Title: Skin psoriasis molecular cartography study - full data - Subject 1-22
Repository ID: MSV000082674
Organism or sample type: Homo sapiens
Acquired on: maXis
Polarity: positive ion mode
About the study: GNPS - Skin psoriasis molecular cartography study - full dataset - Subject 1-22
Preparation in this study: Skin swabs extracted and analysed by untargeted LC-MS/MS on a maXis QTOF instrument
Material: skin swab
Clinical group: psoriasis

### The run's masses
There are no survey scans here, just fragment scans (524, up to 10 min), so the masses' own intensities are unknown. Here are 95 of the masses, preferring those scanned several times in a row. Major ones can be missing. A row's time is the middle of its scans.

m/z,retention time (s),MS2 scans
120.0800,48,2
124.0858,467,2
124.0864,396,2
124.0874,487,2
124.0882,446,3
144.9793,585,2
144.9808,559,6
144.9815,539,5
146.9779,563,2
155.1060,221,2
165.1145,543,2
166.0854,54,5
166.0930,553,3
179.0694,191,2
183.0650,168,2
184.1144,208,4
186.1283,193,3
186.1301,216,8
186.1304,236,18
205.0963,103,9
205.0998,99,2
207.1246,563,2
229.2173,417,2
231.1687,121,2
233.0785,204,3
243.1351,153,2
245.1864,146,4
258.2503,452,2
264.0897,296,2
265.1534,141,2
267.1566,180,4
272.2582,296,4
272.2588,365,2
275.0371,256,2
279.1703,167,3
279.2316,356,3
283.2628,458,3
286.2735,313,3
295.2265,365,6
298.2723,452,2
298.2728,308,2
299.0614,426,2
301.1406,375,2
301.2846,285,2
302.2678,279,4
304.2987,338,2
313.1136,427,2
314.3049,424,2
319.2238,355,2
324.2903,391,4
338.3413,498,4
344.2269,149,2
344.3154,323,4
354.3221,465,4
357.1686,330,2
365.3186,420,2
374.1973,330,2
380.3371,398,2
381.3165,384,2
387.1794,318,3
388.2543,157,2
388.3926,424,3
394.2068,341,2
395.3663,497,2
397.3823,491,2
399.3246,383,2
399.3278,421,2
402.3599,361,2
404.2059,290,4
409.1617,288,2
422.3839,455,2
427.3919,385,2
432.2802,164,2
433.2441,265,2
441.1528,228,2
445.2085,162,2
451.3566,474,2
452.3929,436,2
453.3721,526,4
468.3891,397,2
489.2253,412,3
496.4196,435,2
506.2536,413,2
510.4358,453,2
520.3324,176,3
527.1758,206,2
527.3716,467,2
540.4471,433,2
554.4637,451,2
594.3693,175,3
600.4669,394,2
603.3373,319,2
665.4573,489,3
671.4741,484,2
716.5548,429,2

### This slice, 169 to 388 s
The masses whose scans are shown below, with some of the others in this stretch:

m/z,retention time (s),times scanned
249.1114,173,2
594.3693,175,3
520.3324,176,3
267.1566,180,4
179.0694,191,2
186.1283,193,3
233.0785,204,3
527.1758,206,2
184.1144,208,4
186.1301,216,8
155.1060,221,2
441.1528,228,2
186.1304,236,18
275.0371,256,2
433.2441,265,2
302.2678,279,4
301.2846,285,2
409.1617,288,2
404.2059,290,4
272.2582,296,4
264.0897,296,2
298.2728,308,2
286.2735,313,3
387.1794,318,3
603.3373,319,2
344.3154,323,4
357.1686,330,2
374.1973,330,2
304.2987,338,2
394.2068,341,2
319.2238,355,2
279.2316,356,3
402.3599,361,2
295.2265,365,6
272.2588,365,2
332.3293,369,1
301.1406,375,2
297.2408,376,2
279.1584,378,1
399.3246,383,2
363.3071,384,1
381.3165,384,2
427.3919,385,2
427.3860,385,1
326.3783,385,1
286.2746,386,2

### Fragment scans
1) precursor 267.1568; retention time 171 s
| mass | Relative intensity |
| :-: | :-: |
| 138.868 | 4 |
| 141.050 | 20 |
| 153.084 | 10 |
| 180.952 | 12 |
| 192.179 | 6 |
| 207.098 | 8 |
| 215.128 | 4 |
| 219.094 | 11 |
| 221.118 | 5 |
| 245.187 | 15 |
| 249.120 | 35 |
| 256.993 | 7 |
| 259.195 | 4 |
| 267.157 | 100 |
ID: Tentative composition C13H24NaO4+. This scan alone may not settle the call.

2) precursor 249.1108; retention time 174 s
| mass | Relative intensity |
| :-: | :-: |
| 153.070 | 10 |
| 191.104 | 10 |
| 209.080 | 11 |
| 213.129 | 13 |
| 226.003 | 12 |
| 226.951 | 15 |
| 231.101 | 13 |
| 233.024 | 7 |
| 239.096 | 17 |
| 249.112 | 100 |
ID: Composition C14H17O4+; not identified further. This scan alone may not settle the call.

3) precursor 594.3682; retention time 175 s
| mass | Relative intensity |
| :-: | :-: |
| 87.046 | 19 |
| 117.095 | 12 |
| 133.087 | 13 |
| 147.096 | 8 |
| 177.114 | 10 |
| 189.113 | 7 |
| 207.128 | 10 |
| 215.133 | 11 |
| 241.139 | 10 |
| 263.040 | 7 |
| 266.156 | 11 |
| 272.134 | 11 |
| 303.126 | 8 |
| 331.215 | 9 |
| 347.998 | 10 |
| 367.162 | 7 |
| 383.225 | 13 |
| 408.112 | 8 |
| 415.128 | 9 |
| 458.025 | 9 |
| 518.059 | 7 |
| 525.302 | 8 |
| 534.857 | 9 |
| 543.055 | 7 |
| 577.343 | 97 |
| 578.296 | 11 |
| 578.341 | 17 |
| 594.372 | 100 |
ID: Mass differences fit NH3 to 577.343.

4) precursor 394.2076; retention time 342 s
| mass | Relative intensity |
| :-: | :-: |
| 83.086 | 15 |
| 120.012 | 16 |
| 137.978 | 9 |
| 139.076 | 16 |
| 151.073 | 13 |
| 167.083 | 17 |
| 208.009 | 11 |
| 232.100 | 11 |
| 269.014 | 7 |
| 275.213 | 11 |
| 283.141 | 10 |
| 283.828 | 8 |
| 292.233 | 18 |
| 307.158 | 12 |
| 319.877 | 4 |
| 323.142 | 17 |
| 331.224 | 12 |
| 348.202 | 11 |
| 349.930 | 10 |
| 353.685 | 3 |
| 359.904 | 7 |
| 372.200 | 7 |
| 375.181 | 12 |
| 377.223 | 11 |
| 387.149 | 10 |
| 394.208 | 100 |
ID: Mass differences fit CH2O2 to 348.202. By mass alone: 83.086 C6H11+.

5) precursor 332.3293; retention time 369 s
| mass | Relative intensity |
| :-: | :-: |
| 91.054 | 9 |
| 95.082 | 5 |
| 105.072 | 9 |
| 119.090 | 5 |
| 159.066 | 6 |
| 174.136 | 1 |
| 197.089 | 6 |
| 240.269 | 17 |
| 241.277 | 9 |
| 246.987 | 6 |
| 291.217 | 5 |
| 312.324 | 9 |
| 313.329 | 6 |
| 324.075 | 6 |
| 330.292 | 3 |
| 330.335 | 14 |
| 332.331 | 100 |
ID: [M]+ of C23H42N; a weak lead is Benzyl-dimethyl-tetradecylammonium, CCCCCCCCCCCCCC[N+](C)(C)Cc1ccccc1 or something close to it.

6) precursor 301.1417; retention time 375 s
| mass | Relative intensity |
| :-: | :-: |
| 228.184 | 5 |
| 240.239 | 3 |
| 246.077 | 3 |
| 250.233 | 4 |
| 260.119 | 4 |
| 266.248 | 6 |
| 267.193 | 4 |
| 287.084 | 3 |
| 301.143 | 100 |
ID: Tentative composition C16H22NaO4+. This scan alone may not settle the call.

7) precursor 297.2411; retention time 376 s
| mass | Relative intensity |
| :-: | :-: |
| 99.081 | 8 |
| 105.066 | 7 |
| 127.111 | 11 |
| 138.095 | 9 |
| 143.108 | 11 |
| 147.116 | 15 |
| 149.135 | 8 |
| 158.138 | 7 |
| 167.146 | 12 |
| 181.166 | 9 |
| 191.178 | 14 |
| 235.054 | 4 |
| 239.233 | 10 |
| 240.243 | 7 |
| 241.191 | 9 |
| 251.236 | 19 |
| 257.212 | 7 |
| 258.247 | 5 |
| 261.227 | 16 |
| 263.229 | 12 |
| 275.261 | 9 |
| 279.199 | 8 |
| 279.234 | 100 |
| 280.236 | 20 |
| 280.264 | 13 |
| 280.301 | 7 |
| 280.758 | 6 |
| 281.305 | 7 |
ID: Likely formula C18H32O3 ([M+H]+, ion C18H33O3+).

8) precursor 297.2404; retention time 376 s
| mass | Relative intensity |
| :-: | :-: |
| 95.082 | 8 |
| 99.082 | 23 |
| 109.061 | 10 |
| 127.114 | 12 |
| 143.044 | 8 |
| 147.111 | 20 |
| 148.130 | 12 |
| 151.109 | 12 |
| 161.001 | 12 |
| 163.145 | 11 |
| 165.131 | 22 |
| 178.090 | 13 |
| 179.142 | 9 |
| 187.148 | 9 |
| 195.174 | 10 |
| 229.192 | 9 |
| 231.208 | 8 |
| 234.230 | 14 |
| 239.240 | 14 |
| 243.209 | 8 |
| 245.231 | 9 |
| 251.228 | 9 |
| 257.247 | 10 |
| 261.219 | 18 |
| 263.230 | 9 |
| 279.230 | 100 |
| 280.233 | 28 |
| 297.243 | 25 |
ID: Tentative composition C18H33O3+.

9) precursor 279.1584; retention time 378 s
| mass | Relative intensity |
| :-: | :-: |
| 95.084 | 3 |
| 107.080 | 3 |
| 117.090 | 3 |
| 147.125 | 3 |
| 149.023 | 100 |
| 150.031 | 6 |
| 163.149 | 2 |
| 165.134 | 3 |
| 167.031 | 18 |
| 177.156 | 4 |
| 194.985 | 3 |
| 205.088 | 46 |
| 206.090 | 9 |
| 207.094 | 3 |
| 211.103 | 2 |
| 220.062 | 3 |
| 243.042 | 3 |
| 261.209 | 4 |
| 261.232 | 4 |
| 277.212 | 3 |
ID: Putatively Dibutyl phthalate (C16H22O4, [M+H]+): CCCCOC(=O)c1ccccc1C(=O)OCCCC Could also be Diisobutyl phthalate (CC(C)COC(=O)c1ccccc1C(=O)OCC(C)C). Class: Benzenoids / Benzene and substituted derivatives.
Fragment ions: m/z 149.023 C8H5O3+

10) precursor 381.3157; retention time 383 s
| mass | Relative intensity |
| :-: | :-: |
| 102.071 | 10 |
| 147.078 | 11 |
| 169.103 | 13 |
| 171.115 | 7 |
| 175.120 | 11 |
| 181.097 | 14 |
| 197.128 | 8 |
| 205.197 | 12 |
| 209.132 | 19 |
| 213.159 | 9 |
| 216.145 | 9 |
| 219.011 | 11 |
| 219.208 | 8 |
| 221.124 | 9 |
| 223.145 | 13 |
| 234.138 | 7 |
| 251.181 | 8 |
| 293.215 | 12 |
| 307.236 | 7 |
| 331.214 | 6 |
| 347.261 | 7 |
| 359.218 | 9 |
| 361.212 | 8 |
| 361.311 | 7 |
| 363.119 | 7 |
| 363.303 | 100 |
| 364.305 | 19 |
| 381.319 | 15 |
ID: Tentative composition C27H41O+.

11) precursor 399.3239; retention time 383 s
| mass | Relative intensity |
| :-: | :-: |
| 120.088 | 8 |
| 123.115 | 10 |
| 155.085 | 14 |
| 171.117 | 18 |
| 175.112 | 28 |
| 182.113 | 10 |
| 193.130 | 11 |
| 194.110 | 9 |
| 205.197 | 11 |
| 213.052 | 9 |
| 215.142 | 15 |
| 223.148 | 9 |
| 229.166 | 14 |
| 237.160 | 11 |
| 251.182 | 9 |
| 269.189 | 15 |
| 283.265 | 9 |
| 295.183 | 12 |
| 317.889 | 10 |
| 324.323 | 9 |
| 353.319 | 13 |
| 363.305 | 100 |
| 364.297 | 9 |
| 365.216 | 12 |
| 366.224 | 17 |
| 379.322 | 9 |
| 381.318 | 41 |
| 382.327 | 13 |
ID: Mass differences fit 2 H2O to 363.305, CH2O2 to 353.319. By mass alone: 171.117 C13H15+.

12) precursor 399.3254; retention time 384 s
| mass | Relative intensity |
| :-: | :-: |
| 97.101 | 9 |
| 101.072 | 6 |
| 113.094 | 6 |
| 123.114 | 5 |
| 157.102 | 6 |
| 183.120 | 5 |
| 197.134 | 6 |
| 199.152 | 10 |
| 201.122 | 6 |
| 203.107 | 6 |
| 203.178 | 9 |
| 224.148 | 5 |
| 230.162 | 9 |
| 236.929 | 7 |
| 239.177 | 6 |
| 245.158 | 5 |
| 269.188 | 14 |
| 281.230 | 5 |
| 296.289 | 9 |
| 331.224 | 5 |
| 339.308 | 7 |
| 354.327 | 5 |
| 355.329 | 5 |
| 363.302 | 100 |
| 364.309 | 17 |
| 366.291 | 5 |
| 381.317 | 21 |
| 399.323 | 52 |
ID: Composition C27H43O2+; not identified further. Class: Steroids and steroid derivatives.
Candidates, with the chance of each: CC(CCCC(C)(C)O)C1CCC2C3=CC=C4CC(O)CC(O)C4(C)C3CCC21C as [M+H-H2O]+: 0.19 | CC(C)CCCC(C)C1CCC2C3=CC=C4CC(O)C5OC5C4(C)C3CCC21C as [M+H]+: 0.09 | CC(CCC(O)C(C)(C)O)C1CCC2C3=CC=C4CC(O)CCC4(C)C3CCC21C as [M+H-H2O]+: 0.06 | something else: 0.66
Fragment ions: m/z 97.101 C7H13+ | m/z 157.102 C12H13+ | m/z 203.107 C13H15O2+ | m/z 203.178 C15H23+ | m/z 269.188 C19H25O+ | m/z 363.302 C27H39+ | m/z 364.309 C27H40+• | m/z 381.317 C27H41O+ | m/z 399.323 C27H43O2+ (precursor)

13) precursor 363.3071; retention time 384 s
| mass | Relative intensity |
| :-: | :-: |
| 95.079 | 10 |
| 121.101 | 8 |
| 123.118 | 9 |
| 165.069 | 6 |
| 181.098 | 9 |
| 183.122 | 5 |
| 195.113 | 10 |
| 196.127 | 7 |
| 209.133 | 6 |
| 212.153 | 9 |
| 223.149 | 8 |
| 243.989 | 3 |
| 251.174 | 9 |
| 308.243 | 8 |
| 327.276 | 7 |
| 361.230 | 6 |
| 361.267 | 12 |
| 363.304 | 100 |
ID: Composition C27H39+; not identified further. Possibly formed in the source.

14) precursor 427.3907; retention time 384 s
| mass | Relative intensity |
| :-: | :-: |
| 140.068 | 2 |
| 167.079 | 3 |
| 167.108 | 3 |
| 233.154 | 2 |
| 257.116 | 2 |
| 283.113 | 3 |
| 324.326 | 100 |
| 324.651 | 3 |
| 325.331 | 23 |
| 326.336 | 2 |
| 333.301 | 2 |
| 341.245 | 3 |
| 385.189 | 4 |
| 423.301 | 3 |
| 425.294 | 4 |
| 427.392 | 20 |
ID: [M+H]+ of C25H50N2O3; a weak lead is carboxymethyl-dimethyl-[3-(octadecanoylamino)propyl]azanium, CCCCCCCCCCCCCCCCCC(=O)NCCC[N+](C)(C)CC(=O)[O-] or something close to it. This scan alone may not settle the call.
Fragment ions: m/z 324.326 C21H42NO+ | m/z 427.392 C25H51N2O3+ (precursor)

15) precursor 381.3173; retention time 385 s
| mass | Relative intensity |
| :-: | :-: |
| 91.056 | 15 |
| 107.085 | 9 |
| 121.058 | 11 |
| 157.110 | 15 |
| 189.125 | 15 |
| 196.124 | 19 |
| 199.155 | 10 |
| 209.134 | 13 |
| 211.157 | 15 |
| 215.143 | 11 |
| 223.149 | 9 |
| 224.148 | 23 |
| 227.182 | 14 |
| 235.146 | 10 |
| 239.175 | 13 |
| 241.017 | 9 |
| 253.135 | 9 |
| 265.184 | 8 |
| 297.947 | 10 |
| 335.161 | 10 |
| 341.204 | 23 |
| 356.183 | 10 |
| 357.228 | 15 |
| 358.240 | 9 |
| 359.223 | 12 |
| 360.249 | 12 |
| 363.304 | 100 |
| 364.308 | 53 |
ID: Tentative composition C27H41O+. This scan alone may not settle the call. Some main peaks are unassigned, so the spectrum may be mixed.

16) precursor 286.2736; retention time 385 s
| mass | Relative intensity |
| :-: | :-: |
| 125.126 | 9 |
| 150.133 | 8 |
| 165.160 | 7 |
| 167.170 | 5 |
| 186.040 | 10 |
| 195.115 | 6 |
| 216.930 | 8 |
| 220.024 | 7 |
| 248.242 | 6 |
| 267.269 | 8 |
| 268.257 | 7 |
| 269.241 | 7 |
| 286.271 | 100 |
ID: Composition C17H36NO2+; not identified further. This scan alone may not settle the call.

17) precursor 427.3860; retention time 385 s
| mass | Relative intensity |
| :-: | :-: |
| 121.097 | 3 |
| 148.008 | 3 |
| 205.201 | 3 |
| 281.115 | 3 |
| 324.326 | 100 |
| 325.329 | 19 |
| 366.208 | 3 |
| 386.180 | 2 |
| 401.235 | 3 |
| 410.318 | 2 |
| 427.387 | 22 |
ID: Tentative composition C25H51N2O3+. This scan alone may not settle the call.
Candidates for C25H50N2O3 [M+H]+, with the chance of each: carboxymethyl-dimethyl-[3-(octadecanoylamino)propyl]azanium, CCCCCCCCCCCCCCCCCC(=O)NCCC[N+](C)(C)CC(=O)[O-]: 0.47 | CC(C)CCCCCCCCCCCCCCC(=O)NCCC[N+](C)(C)CC(=O)[O-]: 0.03 | something else: 0.50
Fragment ions: m/z 324.326 C21H42NO+ | m/z 427.387 C25H51N2O3+ (precursor)

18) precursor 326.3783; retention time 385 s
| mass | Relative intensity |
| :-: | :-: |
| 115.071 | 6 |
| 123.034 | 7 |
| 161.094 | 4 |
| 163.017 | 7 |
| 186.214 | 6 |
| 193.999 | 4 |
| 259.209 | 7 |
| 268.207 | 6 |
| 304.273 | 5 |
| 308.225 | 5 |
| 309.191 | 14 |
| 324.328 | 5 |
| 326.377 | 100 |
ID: Tentative composition C22H48N+. This scan alone may not settle the call.

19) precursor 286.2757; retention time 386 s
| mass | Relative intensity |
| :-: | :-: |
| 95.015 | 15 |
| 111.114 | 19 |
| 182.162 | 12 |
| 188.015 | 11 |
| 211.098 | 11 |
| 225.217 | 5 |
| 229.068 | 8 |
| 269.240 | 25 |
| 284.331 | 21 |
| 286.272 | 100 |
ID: Tentative composition C17H36NO2+. This scan alone may not settle the call.

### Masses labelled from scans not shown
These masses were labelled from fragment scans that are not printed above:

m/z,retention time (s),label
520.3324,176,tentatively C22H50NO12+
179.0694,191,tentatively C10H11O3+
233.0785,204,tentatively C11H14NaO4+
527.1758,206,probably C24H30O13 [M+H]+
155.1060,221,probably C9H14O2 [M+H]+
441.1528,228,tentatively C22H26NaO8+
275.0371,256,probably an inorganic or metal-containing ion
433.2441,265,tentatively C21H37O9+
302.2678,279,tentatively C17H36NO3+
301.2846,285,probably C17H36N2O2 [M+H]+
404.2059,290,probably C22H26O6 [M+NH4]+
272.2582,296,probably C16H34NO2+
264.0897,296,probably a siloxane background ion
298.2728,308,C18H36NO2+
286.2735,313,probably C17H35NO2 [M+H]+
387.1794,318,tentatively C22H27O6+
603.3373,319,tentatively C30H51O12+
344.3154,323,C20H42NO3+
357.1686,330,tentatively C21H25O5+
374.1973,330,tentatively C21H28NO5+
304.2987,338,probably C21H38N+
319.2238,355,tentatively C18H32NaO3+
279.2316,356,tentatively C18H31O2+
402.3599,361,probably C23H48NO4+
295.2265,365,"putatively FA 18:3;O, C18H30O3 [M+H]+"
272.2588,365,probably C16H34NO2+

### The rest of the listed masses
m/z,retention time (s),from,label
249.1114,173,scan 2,probably C14H17O4+
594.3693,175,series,"likely a PEG-type polymer or detergent, one of a series with steps of C2H4O"
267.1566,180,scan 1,tentatively C13H24NaO4+
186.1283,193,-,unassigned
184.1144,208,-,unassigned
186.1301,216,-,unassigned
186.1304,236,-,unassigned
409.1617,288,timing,probably [M+Na]+ of the molecule that gives 404.2059 (C22H26O6)
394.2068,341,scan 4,unassigned
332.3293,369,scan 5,"tentatively Benzyl-dimethyl-tetradecylammonium or an isomer, C23H42N [M]+, usually a lab contaminant"
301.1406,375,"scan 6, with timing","probably [M+Na]+ of the molecule that gives 279.1584 (putatively Dibutyl phthalate or an isomer), usually a lab contaminant"
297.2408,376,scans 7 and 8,probably C18H32O3 [M+H]+
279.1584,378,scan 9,"putatively Dibutyl phthalate or an isomer, C16H22O4 [M+H]+, usually a lab contaminant"
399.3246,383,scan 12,C27H43O2+
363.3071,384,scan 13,probably C27H39+
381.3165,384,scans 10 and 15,tentatively C27H41O+
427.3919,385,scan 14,"tentatively carboxymethyl-dimethyl-[3-(octadecanoylamino)propyl]azanium or an isomer, C25H50N2O3 [M+H]+, usually a lab contaminant"
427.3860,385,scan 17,tentatively C25H51N2O3+
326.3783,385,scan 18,tentatively C22H48N+
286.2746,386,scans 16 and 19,probably C17H36NO2+

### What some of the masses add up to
- At 290 s, 2 masses probably come from one molecule, C22H26O6: 404.2059 [M+NH4]+ and 409.1617 [M+Na]+.
- At 378 s, 2 masses probably come from one molecule, putatively Dibutyl phthalate or an isomer (C16H22O4), usually a lab contaminant: 279.1584 [M+H]+ and 301.1406 [M+Na]+.